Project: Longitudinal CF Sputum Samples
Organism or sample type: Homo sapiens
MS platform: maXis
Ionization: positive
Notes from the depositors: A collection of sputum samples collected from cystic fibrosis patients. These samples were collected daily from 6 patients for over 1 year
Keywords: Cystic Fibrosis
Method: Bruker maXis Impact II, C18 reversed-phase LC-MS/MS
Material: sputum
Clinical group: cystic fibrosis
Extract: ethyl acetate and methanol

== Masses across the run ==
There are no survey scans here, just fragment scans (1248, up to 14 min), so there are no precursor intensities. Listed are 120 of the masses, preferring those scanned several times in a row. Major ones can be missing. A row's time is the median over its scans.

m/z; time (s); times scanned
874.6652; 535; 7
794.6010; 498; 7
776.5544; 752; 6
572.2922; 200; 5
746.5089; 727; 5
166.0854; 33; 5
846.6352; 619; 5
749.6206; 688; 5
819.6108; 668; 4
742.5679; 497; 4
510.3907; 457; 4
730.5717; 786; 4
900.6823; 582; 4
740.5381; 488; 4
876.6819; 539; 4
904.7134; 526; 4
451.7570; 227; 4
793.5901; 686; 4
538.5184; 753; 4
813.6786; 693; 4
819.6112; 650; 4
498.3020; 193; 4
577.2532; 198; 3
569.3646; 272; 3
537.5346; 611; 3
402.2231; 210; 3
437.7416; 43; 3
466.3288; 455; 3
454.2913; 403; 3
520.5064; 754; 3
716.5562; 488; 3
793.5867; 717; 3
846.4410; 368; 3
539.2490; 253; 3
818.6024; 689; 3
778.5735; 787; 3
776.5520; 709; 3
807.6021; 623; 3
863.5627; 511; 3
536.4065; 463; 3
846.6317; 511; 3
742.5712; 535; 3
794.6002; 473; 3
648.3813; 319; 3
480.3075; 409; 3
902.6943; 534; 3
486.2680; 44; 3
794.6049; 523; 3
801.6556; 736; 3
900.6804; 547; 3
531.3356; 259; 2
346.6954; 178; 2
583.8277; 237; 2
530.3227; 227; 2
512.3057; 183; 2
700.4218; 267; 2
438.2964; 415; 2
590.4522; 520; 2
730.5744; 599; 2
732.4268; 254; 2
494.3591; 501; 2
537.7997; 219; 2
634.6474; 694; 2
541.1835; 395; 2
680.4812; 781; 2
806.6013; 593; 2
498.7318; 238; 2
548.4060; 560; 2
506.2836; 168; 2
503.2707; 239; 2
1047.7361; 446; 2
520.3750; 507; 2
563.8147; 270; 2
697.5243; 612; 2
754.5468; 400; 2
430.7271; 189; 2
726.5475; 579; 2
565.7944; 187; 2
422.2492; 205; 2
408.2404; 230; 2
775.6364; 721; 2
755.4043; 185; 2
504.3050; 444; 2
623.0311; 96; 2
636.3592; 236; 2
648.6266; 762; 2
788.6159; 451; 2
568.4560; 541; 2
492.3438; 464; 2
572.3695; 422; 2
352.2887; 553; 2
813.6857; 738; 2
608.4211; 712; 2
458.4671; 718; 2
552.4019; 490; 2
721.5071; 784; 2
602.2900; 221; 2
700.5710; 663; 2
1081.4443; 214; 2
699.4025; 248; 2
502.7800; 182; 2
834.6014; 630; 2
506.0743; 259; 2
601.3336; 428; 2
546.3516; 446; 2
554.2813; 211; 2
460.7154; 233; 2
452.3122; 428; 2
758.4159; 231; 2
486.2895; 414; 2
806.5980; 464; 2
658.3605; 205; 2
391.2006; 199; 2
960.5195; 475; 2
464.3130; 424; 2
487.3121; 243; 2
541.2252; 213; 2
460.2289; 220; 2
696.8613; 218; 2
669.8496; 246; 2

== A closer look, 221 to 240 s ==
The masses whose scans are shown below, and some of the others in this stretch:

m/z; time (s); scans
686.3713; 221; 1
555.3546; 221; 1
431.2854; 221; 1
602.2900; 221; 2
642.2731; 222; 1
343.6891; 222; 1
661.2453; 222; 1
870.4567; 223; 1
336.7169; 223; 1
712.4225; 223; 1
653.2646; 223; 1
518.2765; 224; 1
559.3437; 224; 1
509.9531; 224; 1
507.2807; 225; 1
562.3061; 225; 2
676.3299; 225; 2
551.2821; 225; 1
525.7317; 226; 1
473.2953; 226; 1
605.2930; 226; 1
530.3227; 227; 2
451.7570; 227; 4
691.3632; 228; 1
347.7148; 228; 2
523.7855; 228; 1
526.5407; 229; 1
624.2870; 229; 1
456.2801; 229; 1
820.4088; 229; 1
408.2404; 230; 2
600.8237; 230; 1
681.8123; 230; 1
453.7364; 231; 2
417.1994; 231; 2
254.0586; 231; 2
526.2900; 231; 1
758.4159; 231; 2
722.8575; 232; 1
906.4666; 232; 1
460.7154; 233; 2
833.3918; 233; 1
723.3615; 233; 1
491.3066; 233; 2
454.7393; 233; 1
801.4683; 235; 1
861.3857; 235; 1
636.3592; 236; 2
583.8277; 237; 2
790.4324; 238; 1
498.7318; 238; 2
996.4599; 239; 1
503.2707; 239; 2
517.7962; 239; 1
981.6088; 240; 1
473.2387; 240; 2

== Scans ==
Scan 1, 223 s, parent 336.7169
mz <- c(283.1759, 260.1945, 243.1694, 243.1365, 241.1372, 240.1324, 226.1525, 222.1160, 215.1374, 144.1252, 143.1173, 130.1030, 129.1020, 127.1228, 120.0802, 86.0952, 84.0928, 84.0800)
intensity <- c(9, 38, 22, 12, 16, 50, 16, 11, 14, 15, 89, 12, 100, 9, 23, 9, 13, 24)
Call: By mass alone: 129.1020 C6H13N2O+, 127.1228 C7H15N2+, 120.0802 C8H10N+, 86.0952 C5H12N+, 84.0800 C5H10N+. Formula: undetermined. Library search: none.

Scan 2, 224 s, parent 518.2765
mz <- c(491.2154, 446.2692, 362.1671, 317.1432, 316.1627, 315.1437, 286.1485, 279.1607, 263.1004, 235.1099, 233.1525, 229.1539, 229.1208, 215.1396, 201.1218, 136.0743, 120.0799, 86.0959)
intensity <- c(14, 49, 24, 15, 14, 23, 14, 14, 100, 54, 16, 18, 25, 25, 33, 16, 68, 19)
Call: C22H40N5O9+; most likely C22H39N5O9 as [M+H]+. No structure assigned. A better scan would help confirm this.

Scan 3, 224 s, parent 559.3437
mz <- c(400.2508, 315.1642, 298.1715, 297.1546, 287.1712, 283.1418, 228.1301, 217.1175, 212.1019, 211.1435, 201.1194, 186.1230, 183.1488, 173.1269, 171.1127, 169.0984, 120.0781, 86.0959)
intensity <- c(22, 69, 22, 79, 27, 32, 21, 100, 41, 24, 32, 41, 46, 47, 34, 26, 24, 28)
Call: C25H47N6O8+; most likely C25H46N6O8 as [M+H]+. No structure assigned. A better scan would help confirm this.

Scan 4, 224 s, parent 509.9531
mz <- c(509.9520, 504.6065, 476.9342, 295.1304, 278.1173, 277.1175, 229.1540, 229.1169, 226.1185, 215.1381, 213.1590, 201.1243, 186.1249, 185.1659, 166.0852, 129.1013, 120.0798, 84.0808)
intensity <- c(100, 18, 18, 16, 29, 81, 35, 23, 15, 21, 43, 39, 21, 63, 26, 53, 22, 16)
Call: By mass alone: 120.0798 C8H10N+, 84.0808 C5H10N+. Formula: undetermined. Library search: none.

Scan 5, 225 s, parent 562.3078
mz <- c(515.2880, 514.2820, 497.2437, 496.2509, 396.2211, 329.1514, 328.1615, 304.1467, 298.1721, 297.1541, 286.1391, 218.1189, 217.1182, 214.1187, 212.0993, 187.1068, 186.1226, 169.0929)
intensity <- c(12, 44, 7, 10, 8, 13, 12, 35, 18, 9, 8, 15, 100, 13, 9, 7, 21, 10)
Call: Best ion formula, uncertain: C24H44N5O10+. A better scan would help confirm this.

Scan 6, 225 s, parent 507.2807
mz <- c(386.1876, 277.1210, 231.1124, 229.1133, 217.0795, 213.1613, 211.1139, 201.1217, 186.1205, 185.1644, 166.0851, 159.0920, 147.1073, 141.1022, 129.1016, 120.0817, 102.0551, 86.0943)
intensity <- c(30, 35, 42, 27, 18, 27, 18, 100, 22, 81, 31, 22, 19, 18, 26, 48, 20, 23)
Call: Fragments: 231.1124 C13H15N2O2+, 201.1217 C9H17N2O3+, 185.1644 C10H21N2O+. Best ion formula, uncertain: C25H39N4O7+.
Chance of each structure for C25H38N4O7 [M+H]+:
- CC(C)CC(NC(=O)C(NC(=O)C(N)CCC(=O)O)C(C)C)C(=O)NC(Cc1ccccc1)C(=O)O (0.10)
- not listed (0.90)

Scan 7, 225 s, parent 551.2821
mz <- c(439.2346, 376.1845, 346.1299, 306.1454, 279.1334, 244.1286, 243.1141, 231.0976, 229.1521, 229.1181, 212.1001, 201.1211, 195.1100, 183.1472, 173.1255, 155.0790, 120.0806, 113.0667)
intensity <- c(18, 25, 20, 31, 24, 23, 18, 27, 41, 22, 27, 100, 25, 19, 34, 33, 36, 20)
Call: C25H39N6O8+; most likely C25H38N6O8 as [M+H]+. No structure assigned. A better scan would help confirm this.

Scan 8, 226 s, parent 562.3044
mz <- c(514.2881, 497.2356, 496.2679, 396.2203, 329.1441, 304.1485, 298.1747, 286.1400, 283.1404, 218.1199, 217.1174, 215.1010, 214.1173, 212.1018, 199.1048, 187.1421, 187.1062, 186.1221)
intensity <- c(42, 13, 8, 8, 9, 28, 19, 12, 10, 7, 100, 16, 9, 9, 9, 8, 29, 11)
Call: Best ion formula, uncertain: C24H44N5O10+. A better scan would help confirm this.

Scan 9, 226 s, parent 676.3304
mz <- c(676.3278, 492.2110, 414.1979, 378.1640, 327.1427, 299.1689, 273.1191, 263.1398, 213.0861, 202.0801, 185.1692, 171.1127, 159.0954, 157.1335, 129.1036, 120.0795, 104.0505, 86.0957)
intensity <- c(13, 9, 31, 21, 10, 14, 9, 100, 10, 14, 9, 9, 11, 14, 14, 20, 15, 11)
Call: C31H46N7O10+; most likely C31H45N7O10 as [M+H]+. No structure assigned. A better scan would help confirm this.

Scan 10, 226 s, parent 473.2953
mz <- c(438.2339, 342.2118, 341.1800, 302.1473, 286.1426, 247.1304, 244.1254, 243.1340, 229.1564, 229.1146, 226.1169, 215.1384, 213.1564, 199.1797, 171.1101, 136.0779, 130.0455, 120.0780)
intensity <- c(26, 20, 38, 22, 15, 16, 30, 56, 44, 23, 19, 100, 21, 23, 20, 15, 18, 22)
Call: Best ion formula, uncertain: C22H41N4O7+.

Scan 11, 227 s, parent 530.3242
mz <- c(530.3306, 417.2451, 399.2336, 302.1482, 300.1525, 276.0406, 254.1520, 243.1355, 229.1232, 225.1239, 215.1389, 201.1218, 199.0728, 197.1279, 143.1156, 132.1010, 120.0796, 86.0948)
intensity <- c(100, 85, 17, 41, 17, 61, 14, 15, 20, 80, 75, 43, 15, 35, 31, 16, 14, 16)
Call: By mass alone: 120.0796 C8H10N+, 86.0948 C5H12N+. Formula: undetermined. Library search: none.

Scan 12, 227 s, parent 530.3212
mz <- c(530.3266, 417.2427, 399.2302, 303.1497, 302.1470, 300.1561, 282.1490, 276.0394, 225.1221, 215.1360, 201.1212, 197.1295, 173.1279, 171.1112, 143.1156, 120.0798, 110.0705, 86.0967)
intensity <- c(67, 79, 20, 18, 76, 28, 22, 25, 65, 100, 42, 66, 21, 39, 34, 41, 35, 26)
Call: By mass alone: 120.0798 C8H10N+, 86.0967 C5H12N+. Formula: undetermined. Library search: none.

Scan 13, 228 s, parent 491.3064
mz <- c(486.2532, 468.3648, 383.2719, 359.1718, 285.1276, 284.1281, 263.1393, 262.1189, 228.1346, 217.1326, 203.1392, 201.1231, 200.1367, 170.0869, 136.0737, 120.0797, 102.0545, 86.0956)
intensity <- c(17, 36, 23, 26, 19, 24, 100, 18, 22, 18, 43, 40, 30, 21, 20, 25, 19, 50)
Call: By mass alone: 120.0797 C8H10N+, 102.0545 C4H8NO2+, 86.0956 C5H12N+. Formula: undetermined. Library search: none.

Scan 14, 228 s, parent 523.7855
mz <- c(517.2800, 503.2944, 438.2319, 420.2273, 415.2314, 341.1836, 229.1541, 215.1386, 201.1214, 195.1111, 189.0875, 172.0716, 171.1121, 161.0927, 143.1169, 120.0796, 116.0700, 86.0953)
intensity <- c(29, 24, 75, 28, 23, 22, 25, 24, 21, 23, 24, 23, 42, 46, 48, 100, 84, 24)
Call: By mass alone: 120.0796 C8H10N+, 116.0700 C5H10NO2+, 86.0953 C5H12N+. Formula: undetermined. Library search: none.

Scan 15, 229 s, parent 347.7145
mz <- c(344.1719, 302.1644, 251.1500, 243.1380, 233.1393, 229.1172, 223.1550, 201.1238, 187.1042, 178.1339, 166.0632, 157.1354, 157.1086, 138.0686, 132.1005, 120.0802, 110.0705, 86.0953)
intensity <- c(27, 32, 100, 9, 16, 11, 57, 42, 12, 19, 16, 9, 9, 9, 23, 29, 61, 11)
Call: By mass alone: 120.0802 C8H10N+, 86.0953 C5H12N+. Formula: undetermined. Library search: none.

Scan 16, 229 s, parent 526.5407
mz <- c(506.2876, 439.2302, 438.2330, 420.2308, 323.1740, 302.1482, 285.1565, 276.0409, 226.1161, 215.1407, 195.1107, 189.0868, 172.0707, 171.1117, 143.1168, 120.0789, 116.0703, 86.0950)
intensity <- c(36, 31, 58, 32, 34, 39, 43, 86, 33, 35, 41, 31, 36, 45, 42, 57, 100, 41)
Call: By mass alone: 116.0703 C5H10NO2+, 86.0950 C5H12N+. Formula: undetermined. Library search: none.

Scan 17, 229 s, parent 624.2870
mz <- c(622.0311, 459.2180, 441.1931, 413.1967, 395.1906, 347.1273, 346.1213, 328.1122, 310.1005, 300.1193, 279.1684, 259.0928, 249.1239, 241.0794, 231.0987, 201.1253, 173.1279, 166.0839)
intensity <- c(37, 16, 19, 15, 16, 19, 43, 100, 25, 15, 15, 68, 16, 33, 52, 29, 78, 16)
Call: C28H42N5O11+; most likely C28H41N5O11 as [M+H]+. No structure assigned.
Chance of each structure for C28H41N5O11 [M+H]+:
- CCC(C)C(NC(=O)C(CO)NC(=O)C(CCC(=O)O)NC(=O)C(N)CCC(=O)O)C(=O)NC(Cc1ccccc1)C(=O)O (in silico) (0.07)
- CC(C)CC(NC(=O)C(CO)NC(=O)C(CCC(=O)O)NC(=O)C(N)CCC(=O)O)C(=O)NC(Cc1ccccc1)C(=O)O (in silico) (0.03)
- not listed (0.90)

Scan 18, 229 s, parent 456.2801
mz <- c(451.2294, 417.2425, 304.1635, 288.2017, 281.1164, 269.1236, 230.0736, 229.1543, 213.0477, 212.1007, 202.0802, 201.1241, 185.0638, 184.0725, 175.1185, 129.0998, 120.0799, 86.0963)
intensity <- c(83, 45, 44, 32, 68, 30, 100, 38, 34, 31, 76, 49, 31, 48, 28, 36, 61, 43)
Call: By mass alone: 120.0799 C8H10N+, 86.0963 C5H12N+. Formula: undetermined. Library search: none.

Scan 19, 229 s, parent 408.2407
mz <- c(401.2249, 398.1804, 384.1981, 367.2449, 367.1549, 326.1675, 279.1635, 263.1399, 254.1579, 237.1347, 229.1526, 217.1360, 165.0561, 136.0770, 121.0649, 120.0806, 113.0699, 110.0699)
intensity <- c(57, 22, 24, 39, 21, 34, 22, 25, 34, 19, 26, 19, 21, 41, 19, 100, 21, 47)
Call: By mass alone: 121.0649 C8H9O+, 120.0806 C8H10N+, 113.0699 C5H9N2O+. Formula: undetermined. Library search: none.

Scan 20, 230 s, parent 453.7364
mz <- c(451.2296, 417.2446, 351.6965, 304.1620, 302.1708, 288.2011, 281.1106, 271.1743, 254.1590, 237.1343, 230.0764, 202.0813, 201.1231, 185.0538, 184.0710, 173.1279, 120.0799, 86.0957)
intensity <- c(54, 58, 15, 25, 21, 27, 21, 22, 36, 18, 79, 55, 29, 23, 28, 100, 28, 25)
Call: By mass alone: 120.0799 C8H10N+, 86.0957 C5H12N+. Formula: undetermined. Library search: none.

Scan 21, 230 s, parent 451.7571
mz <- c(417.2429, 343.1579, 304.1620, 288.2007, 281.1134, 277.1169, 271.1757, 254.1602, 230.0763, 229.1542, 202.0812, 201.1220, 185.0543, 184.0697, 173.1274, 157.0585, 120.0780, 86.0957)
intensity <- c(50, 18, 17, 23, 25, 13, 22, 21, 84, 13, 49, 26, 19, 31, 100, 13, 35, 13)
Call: By mass alone: 86.0957 C5H12N+. Formula: undetermined. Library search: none.

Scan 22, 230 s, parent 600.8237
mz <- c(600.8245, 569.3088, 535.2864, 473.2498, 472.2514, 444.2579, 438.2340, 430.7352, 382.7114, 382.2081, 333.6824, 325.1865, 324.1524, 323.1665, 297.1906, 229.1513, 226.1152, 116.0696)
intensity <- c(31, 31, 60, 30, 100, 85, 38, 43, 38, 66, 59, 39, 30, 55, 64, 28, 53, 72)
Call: By mass alone: 116.0696 C5H10NO2+. Formula: undetermined. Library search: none.

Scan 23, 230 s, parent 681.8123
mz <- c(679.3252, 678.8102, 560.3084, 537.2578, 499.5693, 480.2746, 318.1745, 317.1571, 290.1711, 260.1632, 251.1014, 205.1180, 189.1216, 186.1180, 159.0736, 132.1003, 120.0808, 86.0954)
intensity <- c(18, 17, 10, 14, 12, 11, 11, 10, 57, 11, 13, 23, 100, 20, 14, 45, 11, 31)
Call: By mass alone: 120.0808 C8H10N+, 86.0954 C5H12N+. Formula: undetermined. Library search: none.

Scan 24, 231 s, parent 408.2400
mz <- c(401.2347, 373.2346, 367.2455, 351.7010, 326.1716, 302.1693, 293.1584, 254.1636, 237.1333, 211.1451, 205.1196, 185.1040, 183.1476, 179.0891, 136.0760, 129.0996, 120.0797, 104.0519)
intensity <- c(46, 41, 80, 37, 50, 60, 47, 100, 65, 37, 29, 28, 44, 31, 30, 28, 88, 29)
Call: By mass alone: 120.0797 C8H10N+. Formula: undetermined. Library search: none.

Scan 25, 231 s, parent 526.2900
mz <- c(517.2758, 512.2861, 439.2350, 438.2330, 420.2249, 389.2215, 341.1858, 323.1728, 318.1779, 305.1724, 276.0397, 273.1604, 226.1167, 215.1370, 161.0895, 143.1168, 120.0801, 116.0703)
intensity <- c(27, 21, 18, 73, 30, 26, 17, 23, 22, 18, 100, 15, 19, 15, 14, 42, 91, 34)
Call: By mass alone: 120.0801 C8H10N+, 116.0703 C5H10NO2+. Formula: undetermined. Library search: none.

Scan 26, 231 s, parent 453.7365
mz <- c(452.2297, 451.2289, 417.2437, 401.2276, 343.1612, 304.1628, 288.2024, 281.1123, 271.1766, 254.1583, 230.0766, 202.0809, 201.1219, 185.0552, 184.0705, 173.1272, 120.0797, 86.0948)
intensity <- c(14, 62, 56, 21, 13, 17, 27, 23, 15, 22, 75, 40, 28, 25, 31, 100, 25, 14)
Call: By mass alone: 120.0797 C8H10N+, 86.0948 C5H12N+. Formula: undetermined. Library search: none.

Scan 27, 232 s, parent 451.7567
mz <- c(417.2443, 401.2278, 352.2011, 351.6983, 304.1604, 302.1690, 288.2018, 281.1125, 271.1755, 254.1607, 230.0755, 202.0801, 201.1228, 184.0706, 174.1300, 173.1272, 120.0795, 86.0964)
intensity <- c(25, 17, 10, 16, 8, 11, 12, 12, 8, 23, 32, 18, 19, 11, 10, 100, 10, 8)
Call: By mass alone: 120.0795 C8H10N+, 86.0964 C5H12N+. Formula: undetermined. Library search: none.

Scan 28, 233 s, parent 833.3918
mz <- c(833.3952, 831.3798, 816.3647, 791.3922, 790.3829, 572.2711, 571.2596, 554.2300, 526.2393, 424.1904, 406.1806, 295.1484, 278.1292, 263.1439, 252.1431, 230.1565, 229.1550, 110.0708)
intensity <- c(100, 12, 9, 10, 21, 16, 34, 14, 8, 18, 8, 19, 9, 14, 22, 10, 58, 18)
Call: Losses from the precursor: NH3 to 816.3647, HNCO to 790.3829. Formula: undetermined. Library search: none.

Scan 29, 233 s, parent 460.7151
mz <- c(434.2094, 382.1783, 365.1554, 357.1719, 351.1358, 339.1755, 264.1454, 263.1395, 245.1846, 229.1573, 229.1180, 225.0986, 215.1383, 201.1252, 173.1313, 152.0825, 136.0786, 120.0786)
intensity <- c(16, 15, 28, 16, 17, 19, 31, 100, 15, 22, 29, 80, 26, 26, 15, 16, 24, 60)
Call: By mass alone: 173.1313 C13H17+. Formula: undetermined. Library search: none.

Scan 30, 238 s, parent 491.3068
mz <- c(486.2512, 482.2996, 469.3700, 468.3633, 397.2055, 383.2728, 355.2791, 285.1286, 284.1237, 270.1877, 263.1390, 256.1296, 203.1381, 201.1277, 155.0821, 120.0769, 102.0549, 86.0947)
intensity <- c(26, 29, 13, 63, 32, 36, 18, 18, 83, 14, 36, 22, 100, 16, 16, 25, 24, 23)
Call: By mass alone: 102.0549 C4H8NO2+, 86.0947 C5H12N+. Formula: undetermined. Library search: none.

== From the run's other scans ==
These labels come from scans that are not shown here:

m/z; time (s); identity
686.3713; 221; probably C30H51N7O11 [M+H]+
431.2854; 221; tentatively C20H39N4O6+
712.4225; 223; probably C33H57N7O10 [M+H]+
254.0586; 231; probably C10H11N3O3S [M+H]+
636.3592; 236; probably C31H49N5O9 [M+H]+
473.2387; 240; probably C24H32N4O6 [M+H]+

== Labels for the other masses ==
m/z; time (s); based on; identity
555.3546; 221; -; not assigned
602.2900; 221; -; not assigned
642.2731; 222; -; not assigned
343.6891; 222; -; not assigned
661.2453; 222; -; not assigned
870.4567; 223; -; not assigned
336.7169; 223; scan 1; not assigned
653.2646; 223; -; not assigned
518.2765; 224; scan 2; probably C22H39N5O9 [M+H]+
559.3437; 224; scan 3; probably C25H46N6O8 [M+H]+
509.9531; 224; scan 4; not assigned
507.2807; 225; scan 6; tentatively C25H39N4O7+
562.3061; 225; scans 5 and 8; tentatively C24H44N5O10+
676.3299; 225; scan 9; probably C31H45N7O10 [M+H]+
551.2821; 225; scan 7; probably C25H38N6O8 [M+H]+
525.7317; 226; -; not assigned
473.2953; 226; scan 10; tentatively C22H41N4O7+
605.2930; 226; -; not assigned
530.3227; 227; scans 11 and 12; not assigned
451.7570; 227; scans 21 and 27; not assigned
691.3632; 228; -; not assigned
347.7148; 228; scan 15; not assigned
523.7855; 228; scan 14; not assigned
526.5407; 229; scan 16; not assigned
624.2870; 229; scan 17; probably C28H41N5O11 [M+H]+
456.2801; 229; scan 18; not assigned
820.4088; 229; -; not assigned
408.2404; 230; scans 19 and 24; not assigned
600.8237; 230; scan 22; not assigned
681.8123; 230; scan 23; not assigned
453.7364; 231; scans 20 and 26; not assigned
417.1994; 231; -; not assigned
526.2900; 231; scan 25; not assigned
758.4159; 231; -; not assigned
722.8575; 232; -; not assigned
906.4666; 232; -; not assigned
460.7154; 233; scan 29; not assigned
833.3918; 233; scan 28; not assigned
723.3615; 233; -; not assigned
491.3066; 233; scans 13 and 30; not assigned
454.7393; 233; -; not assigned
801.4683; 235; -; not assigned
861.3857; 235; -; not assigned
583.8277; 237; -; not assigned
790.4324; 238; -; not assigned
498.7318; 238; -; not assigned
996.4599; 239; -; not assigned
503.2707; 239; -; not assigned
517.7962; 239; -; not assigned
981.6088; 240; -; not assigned